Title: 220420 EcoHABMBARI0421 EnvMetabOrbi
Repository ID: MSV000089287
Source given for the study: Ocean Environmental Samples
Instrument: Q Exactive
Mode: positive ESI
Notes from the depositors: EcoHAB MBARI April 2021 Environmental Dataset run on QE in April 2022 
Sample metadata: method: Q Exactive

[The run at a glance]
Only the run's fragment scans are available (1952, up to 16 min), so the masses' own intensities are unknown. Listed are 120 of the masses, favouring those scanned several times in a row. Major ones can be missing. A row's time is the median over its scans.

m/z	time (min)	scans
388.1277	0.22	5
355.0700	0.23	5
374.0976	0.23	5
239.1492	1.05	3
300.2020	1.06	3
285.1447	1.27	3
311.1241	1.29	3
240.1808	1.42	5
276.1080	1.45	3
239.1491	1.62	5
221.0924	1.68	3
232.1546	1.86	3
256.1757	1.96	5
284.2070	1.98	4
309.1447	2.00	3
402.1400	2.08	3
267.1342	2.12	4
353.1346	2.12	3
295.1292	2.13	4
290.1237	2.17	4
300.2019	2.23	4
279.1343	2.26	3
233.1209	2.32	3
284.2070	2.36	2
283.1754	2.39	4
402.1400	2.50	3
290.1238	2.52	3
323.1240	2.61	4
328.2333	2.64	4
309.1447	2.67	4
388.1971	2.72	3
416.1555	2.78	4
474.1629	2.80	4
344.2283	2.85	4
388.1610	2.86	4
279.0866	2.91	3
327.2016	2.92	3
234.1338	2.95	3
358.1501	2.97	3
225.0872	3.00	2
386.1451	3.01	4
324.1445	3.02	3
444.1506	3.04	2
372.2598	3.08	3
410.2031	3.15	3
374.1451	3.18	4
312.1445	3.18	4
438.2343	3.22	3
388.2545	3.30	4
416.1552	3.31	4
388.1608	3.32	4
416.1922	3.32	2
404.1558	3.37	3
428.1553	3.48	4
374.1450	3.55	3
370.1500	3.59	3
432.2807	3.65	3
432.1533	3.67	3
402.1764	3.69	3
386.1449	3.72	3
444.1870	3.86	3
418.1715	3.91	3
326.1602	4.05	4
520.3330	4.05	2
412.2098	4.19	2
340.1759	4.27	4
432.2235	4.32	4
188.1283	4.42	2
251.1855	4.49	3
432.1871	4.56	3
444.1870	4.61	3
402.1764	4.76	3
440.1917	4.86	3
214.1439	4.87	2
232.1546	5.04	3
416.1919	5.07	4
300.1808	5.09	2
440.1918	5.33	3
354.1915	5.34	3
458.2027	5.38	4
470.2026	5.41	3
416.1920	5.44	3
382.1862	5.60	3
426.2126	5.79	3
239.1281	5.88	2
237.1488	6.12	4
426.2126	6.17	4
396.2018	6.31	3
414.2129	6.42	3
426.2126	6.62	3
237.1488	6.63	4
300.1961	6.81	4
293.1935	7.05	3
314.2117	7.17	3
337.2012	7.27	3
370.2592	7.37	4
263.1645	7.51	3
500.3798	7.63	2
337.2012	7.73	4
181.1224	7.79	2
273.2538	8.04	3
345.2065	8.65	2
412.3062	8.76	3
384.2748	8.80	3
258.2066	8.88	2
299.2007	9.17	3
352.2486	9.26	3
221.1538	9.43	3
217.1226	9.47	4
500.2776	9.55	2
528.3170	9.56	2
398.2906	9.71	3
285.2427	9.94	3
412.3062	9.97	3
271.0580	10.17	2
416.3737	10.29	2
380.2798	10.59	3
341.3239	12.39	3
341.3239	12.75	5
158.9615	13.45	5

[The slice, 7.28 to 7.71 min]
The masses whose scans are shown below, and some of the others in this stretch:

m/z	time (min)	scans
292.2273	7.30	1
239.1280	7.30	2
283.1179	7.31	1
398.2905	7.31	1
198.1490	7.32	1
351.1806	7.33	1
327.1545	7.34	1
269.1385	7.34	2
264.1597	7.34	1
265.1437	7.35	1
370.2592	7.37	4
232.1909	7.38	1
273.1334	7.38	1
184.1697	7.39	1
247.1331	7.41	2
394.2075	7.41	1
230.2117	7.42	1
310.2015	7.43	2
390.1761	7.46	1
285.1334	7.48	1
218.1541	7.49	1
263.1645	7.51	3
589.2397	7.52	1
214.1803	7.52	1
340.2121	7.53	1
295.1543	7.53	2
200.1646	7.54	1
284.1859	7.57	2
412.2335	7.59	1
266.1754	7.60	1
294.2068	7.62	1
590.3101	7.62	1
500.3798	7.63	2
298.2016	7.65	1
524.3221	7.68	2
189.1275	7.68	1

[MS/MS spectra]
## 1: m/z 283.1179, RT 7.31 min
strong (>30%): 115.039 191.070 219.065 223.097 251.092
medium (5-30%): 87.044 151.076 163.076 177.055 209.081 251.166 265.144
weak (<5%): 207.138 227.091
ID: Likely formula C14H18O6 ([M+H]+, ion C14H19O6+). (p = 0.93).
Fragment ions: m/z 251.092 C13H15O5+; m/z 227.091 C11H15O5+; m/z 223.097 C12H15O4+; m/z 219.065 C12H11O4+; m/z 209.081 C11H13O4+; m/z 191.070 C11H11O3+; m/z 177.055 C10H9O3+; m/z 163.076 C10H11O2+; m/z 151.076 C9H11O2+; m/z 115.039 C5H7O3+; m/z 87.044 C4H7O2+

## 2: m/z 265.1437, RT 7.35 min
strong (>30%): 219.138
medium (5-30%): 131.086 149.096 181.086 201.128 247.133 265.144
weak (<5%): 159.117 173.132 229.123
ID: Likely formula C15H20O4 ([M+H]+, ion C15H21O4+). (p = 0.95).
Fragment ions: m/z 265.144 C15H21O4+ (precursor); m/z 247.133 C15H19O3+; m/z 229.123 C15H17O2+; m/z 219.138 C14H19O2+; m/z 201.128 C14H17O+; m/z 181.086 C10H13O3+; m/z 173.132 C13H17+; m/z 159.117 C12H15+; m/z 149.096 C10H13O+; m/z 131.086 C10H11+
Possible structures for C15H20O4 [M+H]+ (probability): CC(C(=O)O)=C1CCC2(C)CCC(=O)C(C)C2C1=O, p=0.32; C=C1C(=O)OCC1CC=C(C)CC1CC(C)C(=O)O1, p=0.13; something else, p=0.55

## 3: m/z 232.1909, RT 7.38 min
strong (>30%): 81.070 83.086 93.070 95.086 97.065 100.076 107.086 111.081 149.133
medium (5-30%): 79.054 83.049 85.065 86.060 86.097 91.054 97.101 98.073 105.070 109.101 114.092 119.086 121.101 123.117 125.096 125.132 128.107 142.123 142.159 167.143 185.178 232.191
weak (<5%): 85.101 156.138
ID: The ion is C12H26NO3+. (p = 0.98).
Fragment ions: m/z 232.191 C12H26NO3+ (precursor); m/z 167.143 C11H19O+; m/z 156.138 C9H18NO+; m/z 149.133 C11H17+; m/z 142.159 C9H20N+; m/z 142.123 C8H16NO+; m/z 128.107 C7H14NO+; m/z 125.132 C9H17+; m/z 125.096 C8H13O+; m/z 123.117 C9H15+; m/z 121.101 C9H13+; m/z 119.086 C9H11+; m/z 114.092 C6H12NO+; m/z 111.081 C7H11O+; m/z 109.101 C8H13+; m/z 107.086 C8H11+; m/z 105.070 C8H9+; m/z 100.076 C5H10NO+; m/z 97.101 C7H13+; m/z 97.065 C6H9O+; m/z 95.086 C7H11+; m/z 93.070 C7H9+; m/z 91.054 C7H7+; m/z 86.097 C5H12N+; m/z 86.060 C4H8NO+; m/z 85.101 C6H13+; m/z 85.065 C5H9O+; m/z 83.086 C6H11+; m/z 83.049 C5H7O+; m/z 81.070 C6H9+; m/z 79.054 C6H7+

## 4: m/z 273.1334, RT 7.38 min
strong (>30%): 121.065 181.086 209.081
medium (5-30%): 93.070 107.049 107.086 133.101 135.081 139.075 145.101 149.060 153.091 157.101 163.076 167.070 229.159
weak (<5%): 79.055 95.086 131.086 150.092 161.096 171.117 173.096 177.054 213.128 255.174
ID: Likely formula C13H20O6 ([M+H]+, ion C13H21O6+). (p = 0.95).
Fragment ions: m/z 209.081 C11H13O4+; m/z 181.086 C10H13O3+; m/z 177.054 C10H9O3+; m/z 173.096 C12H13O+; m/z 167.070 C9H11O3+; m/z 163.076 C10H11O2+; m/z 161.096 C11H13O+; m/z 157.101 C12H13+; m/z 153.091 C9H13O2+; m/z 149.060 C9H9O2+; m/z 145.101 C11H13+; m/z 139.075 C8H11O2+; m/z 135.081 C9H11O+; m/z 133.101 C10H13+; m/z 131.086 C10H11+; m/z 121.065 C8H9O+; m/z 107.086 C8H11+; m/z 107.049 C7H7O+; m/z 95.086 C7H11+; m/z 93.070 C7H9+; m/z 79.055 C6H7+
Possible structures for C13H20O6 [M+H]+ (probability): trimethyl (E)-hept-3-ene-1,1,7-tricarboxylate, COC(=O)CCCC=CCC(C(=O)OC)C(=O)OC, p=0.12; C=C(C(=O)OC)C(CCCCC(=O)OC)C(=O)OC (in silico), p=0.05; something else, p=0.83

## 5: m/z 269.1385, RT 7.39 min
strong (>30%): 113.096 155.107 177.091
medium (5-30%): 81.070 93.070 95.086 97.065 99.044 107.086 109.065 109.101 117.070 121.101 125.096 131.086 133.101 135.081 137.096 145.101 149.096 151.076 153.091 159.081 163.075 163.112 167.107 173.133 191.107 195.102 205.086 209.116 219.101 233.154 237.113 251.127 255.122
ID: The ion is C14H21O5+. (p = 1.00).
Fragment ions: m/z 255.122 C13H19O5+; m/z 251.127 C14H19O4+; m/z 237.113 C13H17O4+; m/z 219.101 C13H15O3+; m/z 205.086 C12H13O3+; m/z 195.102 C11H15O3+; m/z 191.107 C12H15O2+; m/z 177.091 C11H13O2+; m/z 173.133 C13H17+; m/z 167.107 C10H15O2+; m/z 163.112 C11H15O+; m/z 163.075 C10H11O2+; m/z 159.081 C11H11O+; m/z 155.107 C9H15O2+; m/z 153.091 C9H13O2+; m/z 151.076 C9H11O2+; m/z 149.096 C10H13O+; m/z 145.101 C11H13+; m/z 137.096 C9H13O+; m/z 135.081 C9H11O+; m/z 133.101 C10H13+; m/z 131.086 C10H11+; m/z 125.096 C8H13O+; m/z 121.101 C9H13+; m/z 117.070 C9H9+; m/z 113.096 C7H13O+; m/z 109.101 C8H13+; m/z 109.065 C7H9O+; m/z 107.086 C8H11+; m/z 99.044 C5H7O2+; m/z 97.065 C6H9O+; m/z 95.086 C7H11+; m/z 93.070 C7H9+; m/z 81.070 C6H9+

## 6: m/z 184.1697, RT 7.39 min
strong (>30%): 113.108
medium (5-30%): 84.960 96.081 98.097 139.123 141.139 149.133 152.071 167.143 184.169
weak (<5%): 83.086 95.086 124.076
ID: The ion is C11H22NO+. Some main peaks are unassigned, so the spectrum may be mixed.

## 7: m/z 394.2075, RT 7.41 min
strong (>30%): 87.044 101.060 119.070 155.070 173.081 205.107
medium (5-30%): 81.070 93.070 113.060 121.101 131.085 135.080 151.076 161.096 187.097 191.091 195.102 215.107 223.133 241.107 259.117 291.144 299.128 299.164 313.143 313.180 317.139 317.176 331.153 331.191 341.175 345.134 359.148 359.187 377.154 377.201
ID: Likely formula C17H28O9 ([M+NH4]+, ion C17H32NO9+). (p = 0.98).
Fragment ions: m/z 291.144 C13H23O7+; m/z 259.117 C12H19O6+; m/z 215.107 C14H15O2+; m/z 205.107 C9H17O5+; m/z 195.102 C11H15O3+; m/z 191.091 C8H15O5+; m/z 187.097 C9H15O4+; m/z 173.081 C8H13O4+; m/z 161.096 C11H13O+; m/z 155.070 C8H11O3+; m/z 151.076 C9H11O2+; m/z 135.080 C9H11O+; m/z 131.085 C10H11+; m/z 121.101 C9H13+; m/z 119.070 C5H11O3+; m/z 113.060 C6H9O2+; m/z 101.060 C5H9O2+; m/z 93.070 C7H9+; m/z 87.044 C4H7O2+; m/z 81.070 C6H9+

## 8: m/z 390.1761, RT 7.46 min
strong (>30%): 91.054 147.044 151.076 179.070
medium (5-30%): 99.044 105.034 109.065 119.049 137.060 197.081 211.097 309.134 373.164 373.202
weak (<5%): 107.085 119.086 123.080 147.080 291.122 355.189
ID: Likely formula C17H24O9 ([M+NH4]+, ion C17H28NO9+). (p = 0.98).
Fragment ions: m/z 309.134 C16H21O6+; m/z 211.097 C11H15O4+; m/z 197.081 C10H13O4+; m/z 179.070 C10H11O3+; m/z 151.076 C9H11O2+; m/z 147.080 C10H11O+; m/z 147.044 C9H7O2+; m/z 137.060 C8H9O2+; m/z 123.080 C8H11O+; m/z 119.086 C9H11+; m/z 119.049 C8H7O+; m/z 109.065 C7H9O+; m/z 107.085 C8H11+; m/z 105.034 C7H5O+; m/z 99.044 C5H7O2+; m/z 91.054 C7H7+

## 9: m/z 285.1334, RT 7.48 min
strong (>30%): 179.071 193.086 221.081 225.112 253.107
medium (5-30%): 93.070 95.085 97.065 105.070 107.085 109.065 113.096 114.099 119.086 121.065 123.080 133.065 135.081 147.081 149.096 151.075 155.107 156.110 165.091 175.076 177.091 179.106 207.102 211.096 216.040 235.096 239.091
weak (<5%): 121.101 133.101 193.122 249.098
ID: Likely formula C14H20O6 ([M+H]+, ion C14H21O6+). (p = 0.98).
Fragment ions: m/z 253.107 C13H17O5+; m/z 239.091 C12H15O5+; m/z 235.096 C13H15O4+; m/z 225.112 C12H17O4+; m/z 221.081 C12H13O4+; m/z 207.102 C12H15O3+; m/z 193.122 C12H17O2+; m/z 193.086 C11H13O3+; m/z 179.106 C11H15O2+; m/z 179.071 C10H11O3+; m/z 177.091 C11H13O2+; m/z 175.076 C11H11O2+; m/z 165.091 C10H13O2+; m/z 155.107 C9H15O2+; m/z 151.075 C9H11O2+; m/z 149.096 C10H13O+; m/z 147.081 C10H11O+; m/z 135.081 C9H11O+; m/z 133.101 C10H13+; m/z 133.065 C9H9O+; m/z 123.080 C8H11O+; m/z 121.101 C9H13+; m/z 121.065 C8H9O+; m/z 119.086 C9H11+; m/z 113.096 C7H13O+; m/z 109.065 C7H9O+; m/z 107.085 C8H11+; m/z 105.070 C8H9+; m/z 97.065 C6H9O+; m/z 95.085 C7H11+; m/z 93.070 C7H9+

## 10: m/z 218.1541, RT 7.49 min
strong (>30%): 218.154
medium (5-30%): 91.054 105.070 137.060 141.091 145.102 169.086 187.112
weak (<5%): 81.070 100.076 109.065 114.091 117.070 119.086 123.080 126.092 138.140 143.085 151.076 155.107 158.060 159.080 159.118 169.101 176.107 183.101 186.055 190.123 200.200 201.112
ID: The ion is C14H20NO+. (p = 0.92).
Fragment ions: m/z 218.154 C14H20NO+ (precursor); m/z 190.123 C12H16NO+; m/z 187.112 C13H15O+; m/z 176.107 C11H14NO+; m/z 169.101 C13H13+; m/z 159.118 C12H15+; m/z 159.080 C11H11O+; m/z 145.102 C11H13+; m/z 143.085 C11H11+; m/z 126.092 C7H12NO+; m/z 123.080 C8H11O+; m/z 119.086 C9H11+; m/z 117.070 C9H9+; m/z 114.091 C6H12NO+; m/z 109.065 C7H9O+; m/z 105.070 C8H9+; m/z 100.076 C5H10NO+; m/z 91.054 C7H7+; m/z 81.070 C6H9+

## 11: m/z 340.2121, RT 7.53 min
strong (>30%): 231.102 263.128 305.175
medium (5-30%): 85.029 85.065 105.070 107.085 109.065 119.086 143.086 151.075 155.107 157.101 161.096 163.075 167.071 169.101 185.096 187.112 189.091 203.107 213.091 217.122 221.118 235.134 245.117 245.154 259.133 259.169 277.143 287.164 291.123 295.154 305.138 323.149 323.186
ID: Likely formula C18H26O5 ([M+NH4]+, ion C18H30NO5+). (p = 0.83).
Fragment ions: m/z 323.186 C18H27O5+; m/z 305.175 C18H25O4+; m/z 295.154 C16H23O5+; m/z 287.164 C18H23O3+; m/z 277.143 C16H21O4+; m/z 263.128 C15H19O4+; m/z 259.169 C17H23O2+; m/z 259.133 C16H19O3+; m/z 245.154 C16H21O2+; m/z 245.117 C15H17O3+; m/z 235.134 C14H19O3+; m/z 221.118 C13H17O3+; m/z 187.112 C13H15O+; m/z 185.096 C13H13O+; m/z 169.101 C13H13+; m/z 167.071 C9H11O3+; m/z 163.075 C10H11O2+; m/z 161.096 C11H13O+; m/z 157.101 C12H13+; m/z 155.107 C9H15O2+; m/z 151.075 C9H11O2+; m/z 143.086 C11H11+; m/z 119.086 C9H11+; m/z 109.065 C7H9O+; m/z 107.085 C8H11+; m/z 105.070 C8H9+; m/z 85.065 C5H9O+; m/z 85.029 C4H5O2+

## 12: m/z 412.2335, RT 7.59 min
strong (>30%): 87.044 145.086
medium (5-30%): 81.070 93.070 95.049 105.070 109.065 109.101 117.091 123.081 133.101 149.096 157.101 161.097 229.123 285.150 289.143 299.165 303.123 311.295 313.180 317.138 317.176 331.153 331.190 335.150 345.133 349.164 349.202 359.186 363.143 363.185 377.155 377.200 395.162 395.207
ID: Likely formula C21H30O7 ([M+NH4]+, ion C21H34NO7+). (p = 0.94).
Fragment ions: m/z 395.207 C21H31O7+; m/z 359.186 C21H27O5+; m/z 349.202 C20H29O5+; m/z 335.150 C18H23O6+; m/z 331.190 C20H27O4+; m/z 317.176 C19H25O4+; m/z 317.138 C18H21O5+; m/z 313.180 C20H25O3+; m/z 299.165 C19H23O3+; m/z 285.150 C18H21O3+; m/z 161.097 C11H13O+; m/z 157.101 C12H13+; m/z 149.096 C10H13O+; m/z 145.086 C7H13O3+; m/z 133.101 C10H13+; m/z 123.081 C8H11O+; m/z 117.091 C6H13O2+; m/z 109.101 C8H13+; m/z 109.065 C7H9O+; m/z 105.070 C8H9+; m/z 95.049 C6H7O+; m/z 93.070 C7H9+; m/z 87.044 C4H7O2+; m/z 81.070 C6H9+

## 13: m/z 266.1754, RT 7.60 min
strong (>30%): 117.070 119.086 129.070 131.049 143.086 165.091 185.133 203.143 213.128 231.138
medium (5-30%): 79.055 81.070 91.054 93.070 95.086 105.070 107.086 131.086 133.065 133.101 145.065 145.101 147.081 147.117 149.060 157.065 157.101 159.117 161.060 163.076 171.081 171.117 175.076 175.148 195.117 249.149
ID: Likely formula C15H20O3 ([M+NH4]+, ion C15H24NO3+). (p = 0.98).
Fragment ions: m/z 249.149 C15H21O3+; m/z 231.138 C15H19O2+; m/z 213.128 C15H17O+; m/z 203.143 C14H19O+; m/z 195.117 C15H15+; m/z 185.133 C14H17+; m/z 175.148 C13H19+; m/z 171.117 C13H15+; m/z 171.081 C12H11O+; m/z 165.091 C10H13O2+; m/z 163.076 C10H11O2+; m/z 159.117 C12H15+; m/z 157.101 C12H13+; m/z 149.060 C9H9O2+; m/z 147.117 C11H15+; m/z 147.081 C10H11O+; m/z 145.101 C11H13+; m/z 145.065 C10H9O+; m/z 143.086 C11H11+; m/z 133.101 C10H13+; m/z 133.065 C9H9O+; m/z 131.086 C10H11+; m/z 131.049 C9H7O+; m/z 129.070 C10H9+; m/z 119.086 C9H11+; m/z 117.070 C9H9+; m/z 107.086 C8H11+; m/z 105.070 C8H9+; m/z 95.086 C7H11+; m/z 93.070 C7H9+; m/z 91.054 C7H7+; m/z 81.070 C6H9+; m/z 79.055 C6H7+

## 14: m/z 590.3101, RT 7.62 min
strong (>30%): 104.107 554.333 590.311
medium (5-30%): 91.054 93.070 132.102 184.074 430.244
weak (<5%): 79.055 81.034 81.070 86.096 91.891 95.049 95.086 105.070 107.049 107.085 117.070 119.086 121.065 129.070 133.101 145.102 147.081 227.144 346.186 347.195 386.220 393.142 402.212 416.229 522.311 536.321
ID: Mass differences fit HCl to 554.333. Small ions: 132.102 C6H14NO2+, 121.065 C8H9O+, 119.086 C9H11+, 117.070 C9H9+, 107.085 C8H11+, 105.070 C8H9+, 104.107 C5H14NO+, 95.086 C7H11+, 93.070 C7H9+, 91.054 C7H7+, 81.070 C6H9+, 81.034 C5H5O+, 79.055 C6H7+. Often a marker: 104.107 (choline); isomers are possible.

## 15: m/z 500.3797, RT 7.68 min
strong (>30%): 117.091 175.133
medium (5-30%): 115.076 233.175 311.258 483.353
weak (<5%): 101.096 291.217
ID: Likely PPG (8), CC(O)COC(C)COC(C)COC(C)COC(C)COC(C)COC(C)COC(C)CO (C24H50O9, [M+NH4]+). (p = 0.75). Likely class: Organooxygen compounds.
Fragment ions: m/z 483.353 C24H51O9+; m/z 233.175 C12H25O4+; m/z 175.133 C9H19O3+; m/z 117.091 C6H13O2+; m/z 115.076 C6H11O2+; m/z 101.096 C6H13O+
Possible structures for C24H50O9 [M+NH4]+ (probability): PPG (8), CC(O)COC(C)COC(C)COC(C)COC(C)COC(C)COC(C)COC(C)CO, p=0.75; OCCCOCCCOCCCOCCCOCCCOCCCOCCCOCCCO, p=0.05; CC(O)COC(C)COC(C)COC(C)COCC(C)OCC(C)OCC(C)OCC(C)O, p=0.04; something else, p=0.16

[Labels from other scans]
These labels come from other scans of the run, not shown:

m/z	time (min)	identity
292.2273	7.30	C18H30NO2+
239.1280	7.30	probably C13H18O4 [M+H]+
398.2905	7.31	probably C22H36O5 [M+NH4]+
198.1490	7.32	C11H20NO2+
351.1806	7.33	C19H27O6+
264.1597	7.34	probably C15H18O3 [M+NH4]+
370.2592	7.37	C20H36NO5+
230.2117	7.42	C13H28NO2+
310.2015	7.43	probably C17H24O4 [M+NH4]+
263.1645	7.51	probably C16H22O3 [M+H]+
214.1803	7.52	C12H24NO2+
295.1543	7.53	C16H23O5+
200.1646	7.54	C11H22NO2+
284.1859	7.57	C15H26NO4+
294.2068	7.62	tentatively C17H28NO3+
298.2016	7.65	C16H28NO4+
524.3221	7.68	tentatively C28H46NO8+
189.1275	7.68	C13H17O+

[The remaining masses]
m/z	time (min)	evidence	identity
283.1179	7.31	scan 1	probably C14H18O6 [M+H]+
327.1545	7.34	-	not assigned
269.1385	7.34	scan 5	C14H21O5+
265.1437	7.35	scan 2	probably C15H20O4 [M+H]+
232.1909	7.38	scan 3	C12H26NO3+
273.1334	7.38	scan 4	probably C13H20O6 [M+H]+
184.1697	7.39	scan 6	probably C11H22NO+ (the spectrum may be mixed)
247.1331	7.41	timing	probably [M+H-H2O]+ of the molecule that gives 265.1437 (C15H20O4)
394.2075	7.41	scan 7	probably C17H28O9 [M+NH4]+
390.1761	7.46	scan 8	probably C17H24O9 [M+NH4]+
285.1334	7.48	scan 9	probably C14H20O6 [M+H]+
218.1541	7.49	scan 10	C14H20NO+
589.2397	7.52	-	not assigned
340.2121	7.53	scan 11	probably C18H26O5 [M+NH4]+
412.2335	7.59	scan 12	probably C21H30O7 [M+NH4]+
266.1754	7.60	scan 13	probably C15H20O3 [M+NH4]+
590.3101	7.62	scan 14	not assigned
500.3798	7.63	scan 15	likely PPG (8), C24H50O9 [M+NH4]+, usually a lab contaminant

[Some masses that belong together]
- At 7.35 min, 2 masses probably come from one molecule, C15H20O4: 265.1437 [M+H]+ and 247.1331 [M+H-H2O]+.